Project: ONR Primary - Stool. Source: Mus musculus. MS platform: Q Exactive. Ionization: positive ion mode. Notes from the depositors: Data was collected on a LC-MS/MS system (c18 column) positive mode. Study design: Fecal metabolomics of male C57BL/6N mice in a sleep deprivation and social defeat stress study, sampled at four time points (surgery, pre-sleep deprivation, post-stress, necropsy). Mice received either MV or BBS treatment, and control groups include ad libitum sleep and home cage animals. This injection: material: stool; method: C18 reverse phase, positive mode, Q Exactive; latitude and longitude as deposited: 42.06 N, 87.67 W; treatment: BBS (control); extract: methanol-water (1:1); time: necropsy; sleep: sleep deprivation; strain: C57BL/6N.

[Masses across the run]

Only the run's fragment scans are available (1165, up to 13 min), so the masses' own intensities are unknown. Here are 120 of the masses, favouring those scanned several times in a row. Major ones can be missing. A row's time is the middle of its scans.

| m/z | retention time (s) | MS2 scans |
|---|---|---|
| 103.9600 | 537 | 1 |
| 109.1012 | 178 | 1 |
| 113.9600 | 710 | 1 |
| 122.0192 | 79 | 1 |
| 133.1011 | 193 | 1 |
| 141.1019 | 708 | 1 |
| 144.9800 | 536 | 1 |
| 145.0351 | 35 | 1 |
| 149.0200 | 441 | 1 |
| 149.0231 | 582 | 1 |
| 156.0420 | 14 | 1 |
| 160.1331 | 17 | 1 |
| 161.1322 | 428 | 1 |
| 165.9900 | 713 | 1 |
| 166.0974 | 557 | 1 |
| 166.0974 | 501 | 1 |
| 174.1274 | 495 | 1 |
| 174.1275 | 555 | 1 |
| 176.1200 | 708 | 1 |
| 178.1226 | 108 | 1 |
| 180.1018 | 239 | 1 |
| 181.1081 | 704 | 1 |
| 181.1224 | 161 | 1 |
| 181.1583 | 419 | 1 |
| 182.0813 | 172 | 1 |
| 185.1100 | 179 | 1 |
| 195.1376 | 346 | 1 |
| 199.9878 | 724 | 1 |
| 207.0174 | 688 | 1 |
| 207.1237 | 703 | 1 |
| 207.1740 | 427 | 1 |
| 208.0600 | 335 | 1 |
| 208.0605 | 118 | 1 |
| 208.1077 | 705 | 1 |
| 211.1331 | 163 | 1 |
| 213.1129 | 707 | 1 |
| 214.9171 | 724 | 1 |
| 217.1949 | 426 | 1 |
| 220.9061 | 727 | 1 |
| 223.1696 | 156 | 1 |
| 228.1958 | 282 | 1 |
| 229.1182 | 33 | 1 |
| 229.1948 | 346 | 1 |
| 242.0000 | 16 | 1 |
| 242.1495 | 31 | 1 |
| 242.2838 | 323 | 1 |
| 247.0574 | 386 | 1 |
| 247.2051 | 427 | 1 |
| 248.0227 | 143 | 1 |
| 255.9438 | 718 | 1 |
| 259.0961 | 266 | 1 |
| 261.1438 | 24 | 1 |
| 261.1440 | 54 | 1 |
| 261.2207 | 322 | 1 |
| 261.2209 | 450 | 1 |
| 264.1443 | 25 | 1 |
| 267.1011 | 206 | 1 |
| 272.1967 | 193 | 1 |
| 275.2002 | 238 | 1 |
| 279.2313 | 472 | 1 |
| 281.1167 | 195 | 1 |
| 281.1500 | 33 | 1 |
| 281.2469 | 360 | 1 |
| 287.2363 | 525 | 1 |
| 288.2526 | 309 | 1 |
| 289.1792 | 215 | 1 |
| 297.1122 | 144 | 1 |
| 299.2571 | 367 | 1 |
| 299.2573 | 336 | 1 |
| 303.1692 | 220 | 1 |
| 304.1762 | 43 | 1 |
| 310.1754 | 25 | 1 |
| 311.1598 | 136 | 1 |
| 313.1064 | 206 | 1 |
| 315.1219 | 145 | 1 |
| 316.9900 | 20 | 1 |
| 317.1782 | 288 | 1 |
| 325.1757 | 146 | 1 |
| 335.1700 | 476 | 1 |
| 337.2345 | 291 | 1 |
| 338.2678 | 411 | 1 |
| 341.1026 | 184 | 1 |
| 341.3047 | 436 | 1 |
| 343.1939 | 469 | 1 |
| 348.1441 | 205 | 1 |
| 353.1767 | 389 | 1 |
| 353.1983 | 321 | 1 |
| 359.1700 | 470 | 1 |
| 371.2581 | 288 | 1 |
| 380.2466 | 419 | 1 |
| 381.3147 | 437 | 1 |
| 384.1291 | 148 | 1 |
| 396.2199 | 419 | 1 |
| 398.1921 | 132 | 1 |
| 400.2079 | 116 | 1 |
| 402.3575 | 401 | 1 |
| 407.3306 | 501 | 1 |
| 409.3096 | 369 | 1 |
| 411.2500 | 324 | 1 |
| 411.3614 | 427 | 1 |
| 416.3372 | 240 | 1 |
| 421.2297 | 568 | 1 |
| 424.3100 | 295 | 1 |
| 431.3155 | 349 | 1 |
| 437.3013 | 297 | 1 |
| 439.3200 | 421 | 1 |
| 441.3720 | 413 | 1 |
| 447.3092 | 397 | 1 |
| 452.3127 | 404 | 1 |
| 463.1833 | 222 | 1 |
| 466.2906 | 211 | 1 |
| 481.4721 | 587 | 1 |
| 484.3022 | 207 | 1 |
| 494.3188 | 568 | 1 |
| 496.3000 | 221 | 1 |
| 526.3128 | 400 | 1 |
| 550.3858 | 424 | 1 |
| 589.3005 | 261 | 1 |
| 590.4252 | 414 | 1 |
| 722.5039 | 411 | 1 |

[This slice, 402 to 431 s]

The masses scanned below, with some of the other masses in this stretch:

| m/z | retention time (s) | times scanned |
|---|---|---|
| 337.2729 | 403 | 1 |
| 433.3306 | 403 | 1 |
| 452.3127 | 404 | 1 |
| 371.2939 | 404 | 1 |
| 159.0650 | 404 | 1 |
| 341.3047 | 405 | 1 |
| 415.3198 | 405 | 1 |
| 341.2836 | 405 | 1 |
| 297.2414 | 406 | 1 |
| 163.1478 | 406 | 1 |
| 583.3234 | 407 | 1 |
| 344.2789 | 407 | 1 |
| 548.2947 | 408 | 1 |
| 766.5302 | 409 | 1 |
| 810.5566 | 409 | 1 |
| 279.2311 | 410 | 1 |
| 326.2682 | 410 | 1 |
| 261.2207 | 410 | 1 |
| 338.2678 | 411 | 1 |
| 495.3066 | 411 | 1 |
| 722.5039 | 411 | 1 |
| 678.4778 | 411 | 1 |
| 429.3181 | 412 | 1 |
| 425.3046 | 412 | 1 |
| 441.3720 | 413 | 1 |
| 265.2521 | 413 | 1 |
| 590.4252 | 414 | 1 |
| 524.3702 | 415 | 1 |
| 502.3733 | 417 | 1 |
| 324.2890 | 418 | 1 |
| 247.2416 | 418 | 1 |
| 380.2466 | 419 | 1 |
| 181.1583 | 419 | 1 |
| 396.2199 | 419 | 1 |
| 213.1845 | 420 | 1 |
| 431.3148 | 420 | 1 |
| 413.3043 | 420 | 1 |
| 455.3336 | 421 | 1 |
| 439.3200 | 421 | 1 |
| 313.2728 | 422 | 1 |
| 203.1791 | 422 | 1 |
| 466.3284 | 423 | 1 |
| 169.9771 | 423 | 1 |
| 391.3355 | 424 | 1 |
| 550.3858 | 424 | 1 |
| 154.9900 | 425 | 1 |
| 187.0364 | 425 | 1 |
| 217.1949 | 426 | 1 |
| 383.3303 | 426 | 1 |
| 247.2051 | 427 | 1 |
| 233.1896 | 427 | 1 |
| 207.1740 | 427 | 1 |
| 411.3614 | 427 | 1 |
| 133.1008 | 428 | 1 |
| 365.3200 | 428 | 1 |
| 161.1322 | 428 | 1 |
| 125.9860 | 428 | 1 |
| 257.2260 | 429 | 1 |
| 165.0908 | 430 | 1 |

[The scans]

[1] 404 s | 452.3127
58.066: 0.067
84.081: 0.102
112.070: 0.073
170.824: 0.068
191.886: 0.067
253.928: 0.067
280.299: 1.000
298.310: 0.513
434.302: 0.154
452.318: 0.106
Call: A weak lead: LPE O-17:1, C22H46NO6P, [M+H]+. Confidence 0.62.
Assigned peaks: 58.066: C3H8N+ | 84.081: C5H10N+ | 280.299: C19H38N+ (loss of C3H9O6P) | 298.310: C19H40NO+ (loss of C3H7O5P) | 434.302: C22H45NO5P+ (loss of H2O) | 452.318: C22H47NO6P+ precursor

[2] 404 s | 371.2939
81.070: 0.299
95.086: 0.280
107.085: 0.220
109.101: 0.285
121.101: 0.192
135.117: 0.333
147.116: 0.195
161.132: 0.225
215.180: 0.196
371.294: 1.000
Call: Likely Methyl Deoxycholate, COC(=O)CCC(C)C1CCC2C3CCC4CC(O)CCC4(C)C3CC(O)C12C or a close isomer (C25H42O4, [M+H-2H2O]+). Confidence 0.84. Likely class: Steroids and steroid derivatives.
Ranked candidates: 30% Methyl Deoxycholate, COC(=O)CCC(C)C1CCC2C3CCC4CC(O)CCC4(C)C3CC(O)C12C as [M+H-2H2O]+ | 6% COC(=O)CCC(C)C1CCC2C3C(O)CC4CC(O)CCC4(C)C3CCC12C as [M+H-2H2O]+ | 5% COC(=O)CCC(C)C1CCC2C3CCC4C=CCCC4(C)C3CC(O)C12C as [M+H-H2O]+ | 5% COC(=O)CCC(C)C1CCC2C3CCC4CC(O)CCC4(C)C3C(O)CC12C as [M+H-2H2O]+ | 3% CC(CCC(=O)O)C1(C)CCC2C3C(O)CC4CC(O)CCC4(C)C3CCC21C as [M+H-2H2O]+ | 51% not listed
Assigned peaks: 81.070: C6H9+ | 95.086: C7H11+ | 107.085: C8H11+ | 109.101: C8H13+ | 121.101: C9H13+ | 135.117: C10H15+ | 147.116: C11H15+ | 161.132: C12H17+ | 215.180: C16H23+ (loss of C9H16O2) | 371.294: C25H39O2+ precursor

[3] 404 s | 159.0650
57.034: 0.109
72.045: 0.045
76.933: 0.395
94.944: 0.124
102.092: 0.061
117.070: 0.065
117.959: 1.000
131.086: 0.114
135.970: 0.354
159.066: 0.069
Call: Likely inorganic or metal-containing ion. Confidence 0.80.

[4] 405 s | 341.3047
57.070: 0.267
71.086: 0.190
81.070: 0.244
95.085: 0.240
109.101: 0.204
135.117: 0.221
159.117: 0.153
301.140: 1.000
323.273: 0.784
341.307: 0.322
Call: Ion formula probably C21H41O3+. This scan alone may not settle the call. Confidence 0.77.
Assigned peaks: 57.070: C4H9+ | 71.086: C5H11+ | 81.070: C6H9+ | 95.085: C7H11+ | 109.101: C8H13+ | 135.117: C10H15+ | 159.117: C12H15+ | 341.307: C21H41O3+ precursor

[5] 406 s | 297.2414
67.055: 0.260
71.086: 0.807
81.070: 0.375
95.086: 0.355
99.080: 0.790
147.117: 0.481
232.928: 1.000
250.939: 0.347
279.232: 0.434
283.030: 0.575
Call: Composition C18H33O3+; not identified further. Confidence 1.00.
Assigned peaks: 67.055: C5H7+ | 71.086: C5H11+ | 81.070: C6H9+ | 95.086: C7H11+ | 99.080: C6H11O+ (loss of C12H22O2) | 147.117: C11H15+ | 279.232: C18H31O2+ (loss of H2O)

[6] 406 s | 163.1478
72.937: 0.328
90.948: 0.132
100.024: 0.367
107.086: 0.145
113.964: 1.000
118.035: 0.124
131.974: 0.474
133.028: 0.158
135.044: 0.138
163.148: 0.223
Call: Composition C12H19+; not identified further. This scan alone may not settle the call. Some main peaks are unassigned, so the spectrum may be mixed.

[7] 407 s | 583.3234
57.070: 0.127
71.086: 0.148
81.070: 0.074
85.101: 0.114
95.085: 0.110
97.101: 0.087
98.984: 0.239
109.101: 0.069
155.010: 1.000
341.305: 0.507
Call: Probably LPI 18:0, C27H53O12P, as [M+H-H2O]+. Confidence 0.81.
Assigned peaks: 57.070: C4H9+ | 71.086: C5H11+ | 81.070: C6H9+ | 85.101: C6H13+ | 95.085: C7H11+ | 97.101: C7H13+ | 98.984: H4O4P+ | 109.101: C8H13+ | 155.010: C3H8O5P+ | 341.305: C21H41O3+

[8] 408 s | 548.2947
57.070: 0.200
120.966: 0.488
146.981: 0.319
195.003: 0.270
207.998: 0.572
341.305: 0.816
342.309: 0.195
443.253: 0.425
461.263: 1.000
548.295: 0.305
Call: A weak lead: LPS 18:0, C24H48NO9P, [M+Na]+. Confidence 0.67.
Assigned peaks: 57.070: C4H9+ | 146.981: C2H5NaO4P+ | 195.003: C3H9NaO6P+ | 207.998: C3H8NNaO6P+ | 341.305: C21H41O3+ | 461.263: C21H43NaO7P+ (loss of C3H5NO2) | 548.295: C24H48NNaO9P+ precursor

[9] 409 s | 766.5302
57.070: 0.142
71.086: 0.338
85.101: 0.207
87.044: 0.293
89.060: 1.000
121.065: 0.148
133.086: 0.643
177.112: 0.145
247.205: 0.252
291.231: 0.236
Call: Tentatively CCCCCCCCCc1ccc(OCCOCCOCCOCCOCCOCCOCCOCCOCCOCCOCCOCCO)cc1 or a related isomer (C39H72O13, [M+NH4]+). Confidence 0.53. Likely class: Phenol ethers.
Ranked candidates for C39H72O13 [M+NH4]+: 34% CCCCCCCCCc1ccc(OCCOCCOCCOCCOCCOCCOCCOCCOCCOCCOCCOCCO)cc1 | 10% CCCCCCC(C)(C)c1ccc(OCCOCCOCCOCCOCCOCCOCCOCCOCCOCCOCCOCCO)cc1 | 6% CCC(C)CCC(CC)c1ccc(OCCOCCOCCOCCOCCOCCOCCOCCOCCOCCOCCOCCO)cc1 | 3% CCCCC(CCCC)c1ccc(OCCOCCOCCOCCOCCOCCOCCOCCOCCOCCOCCOCCO)cc1 | 47% not listed
Assigned peaks: 57.070: C4H9+ | 71.086: C5H11+ | 85.101: C6H13+ | 87.044: C4H7O2+ | 89.060: C4H9O2+ | 121.065: C8H9O+ | 133.086: C6H13O3+ | 177.112: C8H17O4+ | 247.205: C17H27O+ | 291.231: C19H31O2+

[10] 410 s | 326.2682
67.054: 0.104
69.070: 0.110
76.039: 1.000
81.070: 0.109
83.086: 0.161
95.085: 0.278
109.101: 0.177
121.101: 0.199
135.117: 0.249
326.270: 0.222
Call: Probably FA 17:1 amide of glycine, C19H35NO3, as [M+H]+. Confidence 0.75.
Assigned peaks: 67.054: C5H7+ | 69.070: C5H9+ | 76.039: C2H6NO2+ | 81.070: C6H9+ | 83.086: C6H11+ | 95.085: C7H11+ | 109.101: C8H13+ | 121.101: C9H13+ | 135.117: C10H15+ (loss of C9H21NO3) | 326.270: C19H36NO3+ precursor

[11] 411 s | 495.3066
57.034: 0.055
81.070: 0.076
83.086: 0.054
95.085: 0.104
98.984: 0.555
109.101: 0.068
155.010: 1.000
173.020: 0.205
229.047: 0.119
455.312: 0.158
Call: C24H48O8P+; most likely C24H47O8P as [M+H]+. No structure assigned. Confidence 0.99. Likely class: Glycerophospholipids.
Assigned peaks: 57.034: C3H5O+ | 81.070: C6H9+ | 83.086: C6H11+ | 95.085: C7H11+ | 98.984: H4O4P+ | 109.101: C8H13+ | 155.010: C3H8O5P+ | 173.020: C3H10O6P+ | 229.047: C6H14O7P+

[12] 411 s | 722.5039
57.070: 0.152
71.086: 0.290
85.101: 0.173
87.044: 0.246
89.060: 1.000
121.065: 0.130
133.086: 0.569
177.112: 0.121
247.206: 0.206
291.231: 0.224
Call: Tentatively CCCCCCCCCc1ccc(OCCOCCOCCOCCOCCOCCOCCOCCOCCOCCOCCO)cc1 or a related isomer (C37H68O12, [M+NH4]+). Confidence 0.53. Likely class: Phenol ethers.
Ranked candidates for C37H68O12 [M+NH4]+: 37% CCCCCCCCCc1ccc(OCCOCCOCCOCCOCCOCCOCCOCCOCCOCCOCCO)cc1 | 11% CCCCCCC(C)(C)c1ccc(OCCOCCOCCOCCOCCOCCOCCOCCOCCOCCOCCO)cc1 | 6% CCC(C)CCC(CC)c1ccc(OCCOCCOCCOCCOCCOCCOCCOCCOCCOCCOCCO)cc1 | 46% not listed
Assigned peaks: 57.070: C4H9+ | 71.086: C5H11+ | 85.101: C6H13+ | 87.044: C4H7O2+ | 89.060: C4H9O2+ | 121.065: C8H9O+ | 133.086: C6H13O3+ | 177.112: C8H17O4+ | 247.206: C17H27O+ | 291.231: C19H31O2+

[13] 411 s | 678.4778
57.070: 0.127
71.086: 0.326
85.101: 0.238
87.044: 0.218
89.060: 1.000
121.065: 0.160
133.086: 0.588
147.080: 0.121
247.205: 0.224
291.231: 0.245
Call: C35H68NO11+; most likely C35H64O11 as [M+NH4]+. No structure assigned. Confidence 0.99. Likely class: Phenol ethers.
Ranked candidates for C35H64O11 [M+NH4]+: 29% CCCCCCCCCc1ccc(OCCOCCOCCOCCOCCOCCOCCOCCOCCOCCO)cc1 | 14% CCCCCCC(C)(C)c1ccc(OCCOCCOCCOCCOCCOCCOCCOCCOCCOCCO)cc1 | 6% CC(C)C(C)CC(C)(C)c1ccc(OCCOCCOCCOCCOCCOCCOCCOCCOCCOCCO)cc1 | 3% CC(C)CCCCCCc1ccc(OCCOCCOCCOCCOCCOCCOCCOCCOCCOCCO)cc1 | 48% not listed
Assigned peaks: 57.070: C4H9+ | 71.086: C5H11+ | 85.101: C6H13+ | 87.044: C4H7O2+ | 89.060: C4H9O2+ | 121.065: C8H9O+ | 133.086: C6H13O3+ | 147.080: C10H11O+ | 247.205: C17H27O+ | 291.231: C19H31O2+

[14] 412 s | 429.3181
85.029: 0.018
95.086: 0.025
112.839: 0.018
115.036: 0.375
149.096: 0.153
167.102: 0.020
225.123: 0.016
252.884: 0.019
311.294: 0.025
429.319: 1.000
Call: Ion formula probably C22H46NaO6+. This scan alone may not settle the call. Confidence 0.70.
Assigned peaks: 85.029: C4H5O2+ | 95.086: C7H11+ | 115.036: C3H8NaO3+ | 149.096: C10H13O+ | 311.294: C20H39O2+ | 429.319: C22H46NaO6+ precursor

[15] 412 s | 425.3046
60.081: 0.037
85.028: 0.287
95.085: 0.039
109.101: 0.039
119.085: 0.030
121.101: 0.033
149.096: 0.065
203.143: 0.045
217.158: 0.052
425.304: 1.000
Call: C28H41O3+; most likely C28H40O3 as [M+H]+. No structure assigned. Confidence 0.72.
Assigned peaks: 85.028: C4H5O2+ | 95.085: C7H11+ | 109.101: C8H13+ | 119.085: C9H11+ | 121.101: C9H13+ | 149.096: C10H13O+ | 203.143: C14H19O+ | 217.158: C15H21O+ | 425.304: C28H41O3+ precursor

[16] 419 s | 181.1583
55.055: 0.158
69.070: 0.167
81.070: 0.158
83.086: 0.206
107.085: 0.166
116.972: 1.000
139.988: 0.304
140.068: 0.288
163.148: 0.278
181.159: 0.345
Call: Composition C12H21O+; not identified further.

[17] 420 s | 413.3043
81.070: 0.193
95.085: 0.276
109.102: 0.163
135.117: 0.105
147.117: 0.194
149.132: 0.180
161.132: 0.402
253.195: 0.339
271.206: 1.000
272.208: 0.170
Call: C27H41O3+; most likely C27H40O3 as [M+H]+. No structure assigned. Confidence 0.83.
Ranked candidates for C27H40O3 [M+H]+: 10% C=C1CCC2(OC1)OC1CC3C4CC=C5CCCC(O)C5(C)C4CCC3(C)C1C2C | 5% C=C1CCC2(OC1)OC1CC3C4CCC5CC(=O)CCC5(C)C4CCC3(C)C1C2C (in silico) | 85% not listed
Assigned peaks: 81.070: C6H9+ | 95.085: C7H11+ | 109.102: C8H13+ | 135.117: C10H15+ | 147.117: C11H15+ | 149.132: C11H17+ | 161.132: C12H17+ | 253.195: C19H25+ (loss of C8H16O3) | 271.206: C19H27O+ (loss of C8H14O2)

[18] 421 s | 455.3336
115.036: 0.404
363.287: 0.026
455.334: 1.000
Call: C24H48NaO6+; most likely C24H48O6 as [M+Na]+. No structure assigned. Confidence 1.00.
Assigned peaks: 115.036: C3H8NaO3+ | 363.287: C21H40NaO3+ (loss of C3H8O3) | 455.334: C24H48NaO6+ precursor

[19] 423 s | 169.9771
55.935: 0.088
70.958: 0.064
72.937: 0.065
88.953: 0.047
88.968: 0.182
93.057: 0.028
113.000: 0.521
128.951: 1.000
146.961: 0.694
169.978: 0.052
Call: Likely inorganic or metal-containing ion. Confidence 0.80.

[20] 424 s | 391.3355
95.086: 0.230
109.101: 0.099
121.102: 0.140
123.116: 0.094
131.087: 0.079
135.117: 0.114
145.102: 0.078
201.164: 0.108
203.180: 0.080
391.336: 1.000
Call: Ion formula probably C29H43+. Confidence 0.56.
Assigned peaks: 95.086: C7H11+ | 109.101: C8H13+ | 121.102: C9H13+ | 123.116: C9H15+ | 135.117: C10H15+ | 145.102: C11H13+ | 201.164: C15H21+ (loss of C14H22) | 203.180: C15H23+ (loss of C14H20) | 391.336: C29H43+ precursor

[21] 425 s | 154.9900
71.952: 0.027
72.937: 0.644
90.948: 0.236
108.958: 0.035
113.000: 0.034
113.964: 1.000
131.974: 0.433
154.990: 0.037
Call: Likely inorganic or metal-containing ion. Confidence 0.80.

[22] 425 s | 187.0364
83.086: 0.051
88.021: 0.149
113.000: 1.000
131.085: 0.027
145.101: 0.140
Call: Candidate ion formulas, none certain: C4H12O6P+, score 0.70. If right, neutral C4H11O6P, [M+H]+. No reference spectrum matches.

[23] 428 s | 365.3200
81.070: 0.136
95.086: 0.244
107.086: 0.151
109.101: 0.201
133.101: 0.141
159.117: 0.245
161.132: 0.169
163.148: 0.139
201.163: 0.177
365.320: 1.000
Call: Ion formula probably C27H41+. Confidence 0.88.
Assigned peaks: 81.070: C6H9+ | 95.086: C7H11+ | 107.086: C8H11+ | 109.101: C8H13+ | 133.101: C10H13+ | 159.117: C12H15+ | 161.132: C12H17+ | 163.148: C12H19+ | 201.163: C15H21+ (loss of C12H20) | 365.320: C27H41+ precursor

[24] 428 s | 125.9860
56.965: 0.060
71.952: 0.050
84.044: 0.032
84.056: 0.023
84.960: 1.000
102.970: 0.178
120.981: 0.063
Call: Reads as calcium adduct ion (CaC3H4NO2+). Confidence 0.65.

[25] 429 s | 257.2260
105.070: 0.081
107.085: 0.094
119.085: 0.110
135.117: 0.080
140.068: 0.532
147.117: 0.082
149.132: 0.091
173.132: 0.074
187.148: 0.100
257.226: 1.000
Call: Composition C19H29+; not identified further. Confidence 0.98.
Ranked candidates: 4% Androstane-3,17-diol, CC12CCC3C(CCC4CC(O)CCC43C)C1CCC2O as [M+H-2H2O]+ | 4% C=C1CCCC2(C)C1CCC13CCC(CC12)C(C)(O)C3 as [M+H-H2O]+ | 3% CC1(O)CCCC2(C)C1CCC13CC4C(CC12)C4(C)C3 as [M+H-H2O]+ | 89% not listed
Assigned peaks: 105.070: C8H9+ (loss of C11H20) | 107.085: C8H11+ (loss of C11H18) | 119.085: C9H11+ (loss of C10H18) | 135.117: C10H15+ (loss of C9H14) | 147.117: C11H15+ (loss of C8H14) | 149.132: C11H17+ (loss of C8H12) | 173.132: C13H17+ (loss of C6H12) | 187.148: C14H19+ (loss of C5H10) | 257.226: C19H29+ precursor

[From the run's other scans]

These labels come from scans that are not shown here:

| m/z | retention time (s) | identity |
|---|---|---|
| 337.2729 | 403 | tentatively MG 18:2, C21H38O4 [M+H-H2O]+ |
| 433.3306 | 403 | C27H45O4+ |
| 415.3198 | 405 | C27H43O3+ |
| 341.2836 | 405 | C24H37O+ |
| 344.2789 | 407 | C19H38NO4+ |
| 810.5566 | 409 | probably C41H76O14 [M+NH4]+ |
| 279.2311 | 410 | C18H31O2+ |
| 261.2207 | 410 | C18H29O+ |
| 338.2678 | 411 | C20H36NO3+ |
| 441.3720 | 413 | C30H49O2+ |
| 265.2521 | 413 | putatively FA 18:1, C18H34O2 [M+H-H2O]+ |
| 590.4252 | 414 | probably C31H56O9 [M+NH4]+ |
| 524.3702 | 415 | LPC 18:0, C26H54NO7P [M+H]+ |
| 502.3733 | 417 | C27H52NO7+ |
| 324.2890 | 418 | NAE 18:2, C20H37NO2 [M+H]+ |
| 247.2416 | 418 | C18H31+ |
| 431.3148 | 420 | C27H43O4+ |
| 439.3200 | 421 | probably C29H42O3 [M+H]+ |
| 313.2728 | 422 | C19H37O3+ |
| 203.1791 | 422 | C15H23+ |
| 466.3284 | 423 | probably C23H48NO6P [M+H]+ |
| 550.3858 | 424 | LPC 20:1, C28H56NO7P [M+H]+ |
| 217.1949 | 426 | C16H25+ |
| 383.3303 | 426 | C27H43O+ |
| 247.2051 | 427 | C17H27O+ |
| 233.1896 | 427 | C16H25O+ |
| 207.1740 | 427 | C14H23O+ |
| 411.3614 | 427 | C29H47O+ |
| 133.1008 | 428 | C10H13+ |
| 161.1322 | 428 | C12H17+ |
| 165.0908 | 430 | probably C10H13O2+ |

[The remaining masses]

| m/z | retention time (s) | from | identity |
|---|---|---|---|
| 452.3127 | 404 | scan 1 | tentatively LPE O-17:1, C22H46NO6P [M+H]+ |
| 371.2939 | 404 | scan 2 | likely Methyl Deoxycholate or an isomer, C25H42O4 [M+H-2H2O]+ |
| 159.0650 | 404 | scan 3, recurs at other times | probably an inorganic or metal-containing ion (perhaps background, or a peak's tail) |
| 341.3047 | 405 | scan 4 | tentatively C21H41O3+ |
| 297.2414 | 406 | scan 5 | C18H33O3+ |
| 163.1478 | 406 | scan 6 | probably C12H19+ (the spectrum may be mixed) |
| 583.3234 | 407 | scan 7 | likely LPI 18:0, C27H53O12P [M+H-H2O]+ |
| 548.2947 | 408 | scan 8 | tentatively LPS 18:0, C24H48NO9P [M+Na]+ |
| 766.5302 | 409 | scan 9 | tentatively CCCCCCCCCc1ccc(OCCOCCOCCOCCOCCOCCOCCOCCOCCOCCOCCOCCO)cc1 or an isomer, C39H72O13 [M+NH4]+, usually a lab contaminant |
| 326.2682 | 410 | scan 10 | likely FA 17:1 amide of glycine, C19H35NO3 [M+H]+ |
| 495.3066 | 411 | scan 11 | probably C24H47O8P [M+H]+ |
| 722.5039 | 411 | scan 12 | tentatively CCCCCCCCCc1ccc(OCCOCCOCCOCCOCCOCCOCCOCCOCCOCCOCCO)cc1 or an isomer, C37H68O12 [M+NH4]+, usually a lab contaminant |
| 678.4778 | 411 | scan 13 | probably C35H64O11 [M+NH4]+ |
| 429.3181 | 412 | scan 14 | tentatively C22H46NaO6+ |
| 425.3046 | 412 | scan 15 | probably C28H40O3 [M+H]+ |
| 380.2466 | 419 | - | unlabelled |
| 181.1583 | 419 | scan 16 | probably C12H21O+ |
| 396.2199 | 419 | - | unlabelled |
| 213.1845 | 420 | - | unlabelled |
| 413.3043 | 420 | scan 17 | probably C27H40O3 [M+H]+ |
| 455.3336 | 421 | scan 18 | probably C24H48O6 [M+Na]+ |
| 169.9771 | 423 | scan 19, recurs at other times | probably an inorganic or metal-containing ion (perhaps background, or a peak's tail) |
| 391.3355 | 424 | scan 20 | tentatively C29H43+ |
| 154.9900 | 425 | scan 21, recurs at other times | probably an inorganic or metal-containing ion (perhaps background, or a peak's tail) |
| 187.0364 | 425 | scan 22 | unlabelled |
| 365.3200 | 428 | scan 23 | tentatively C27H41+ |
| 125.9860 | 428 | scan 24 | probably a calcium adduct ion |
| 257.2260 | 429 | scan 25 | C19H29+ |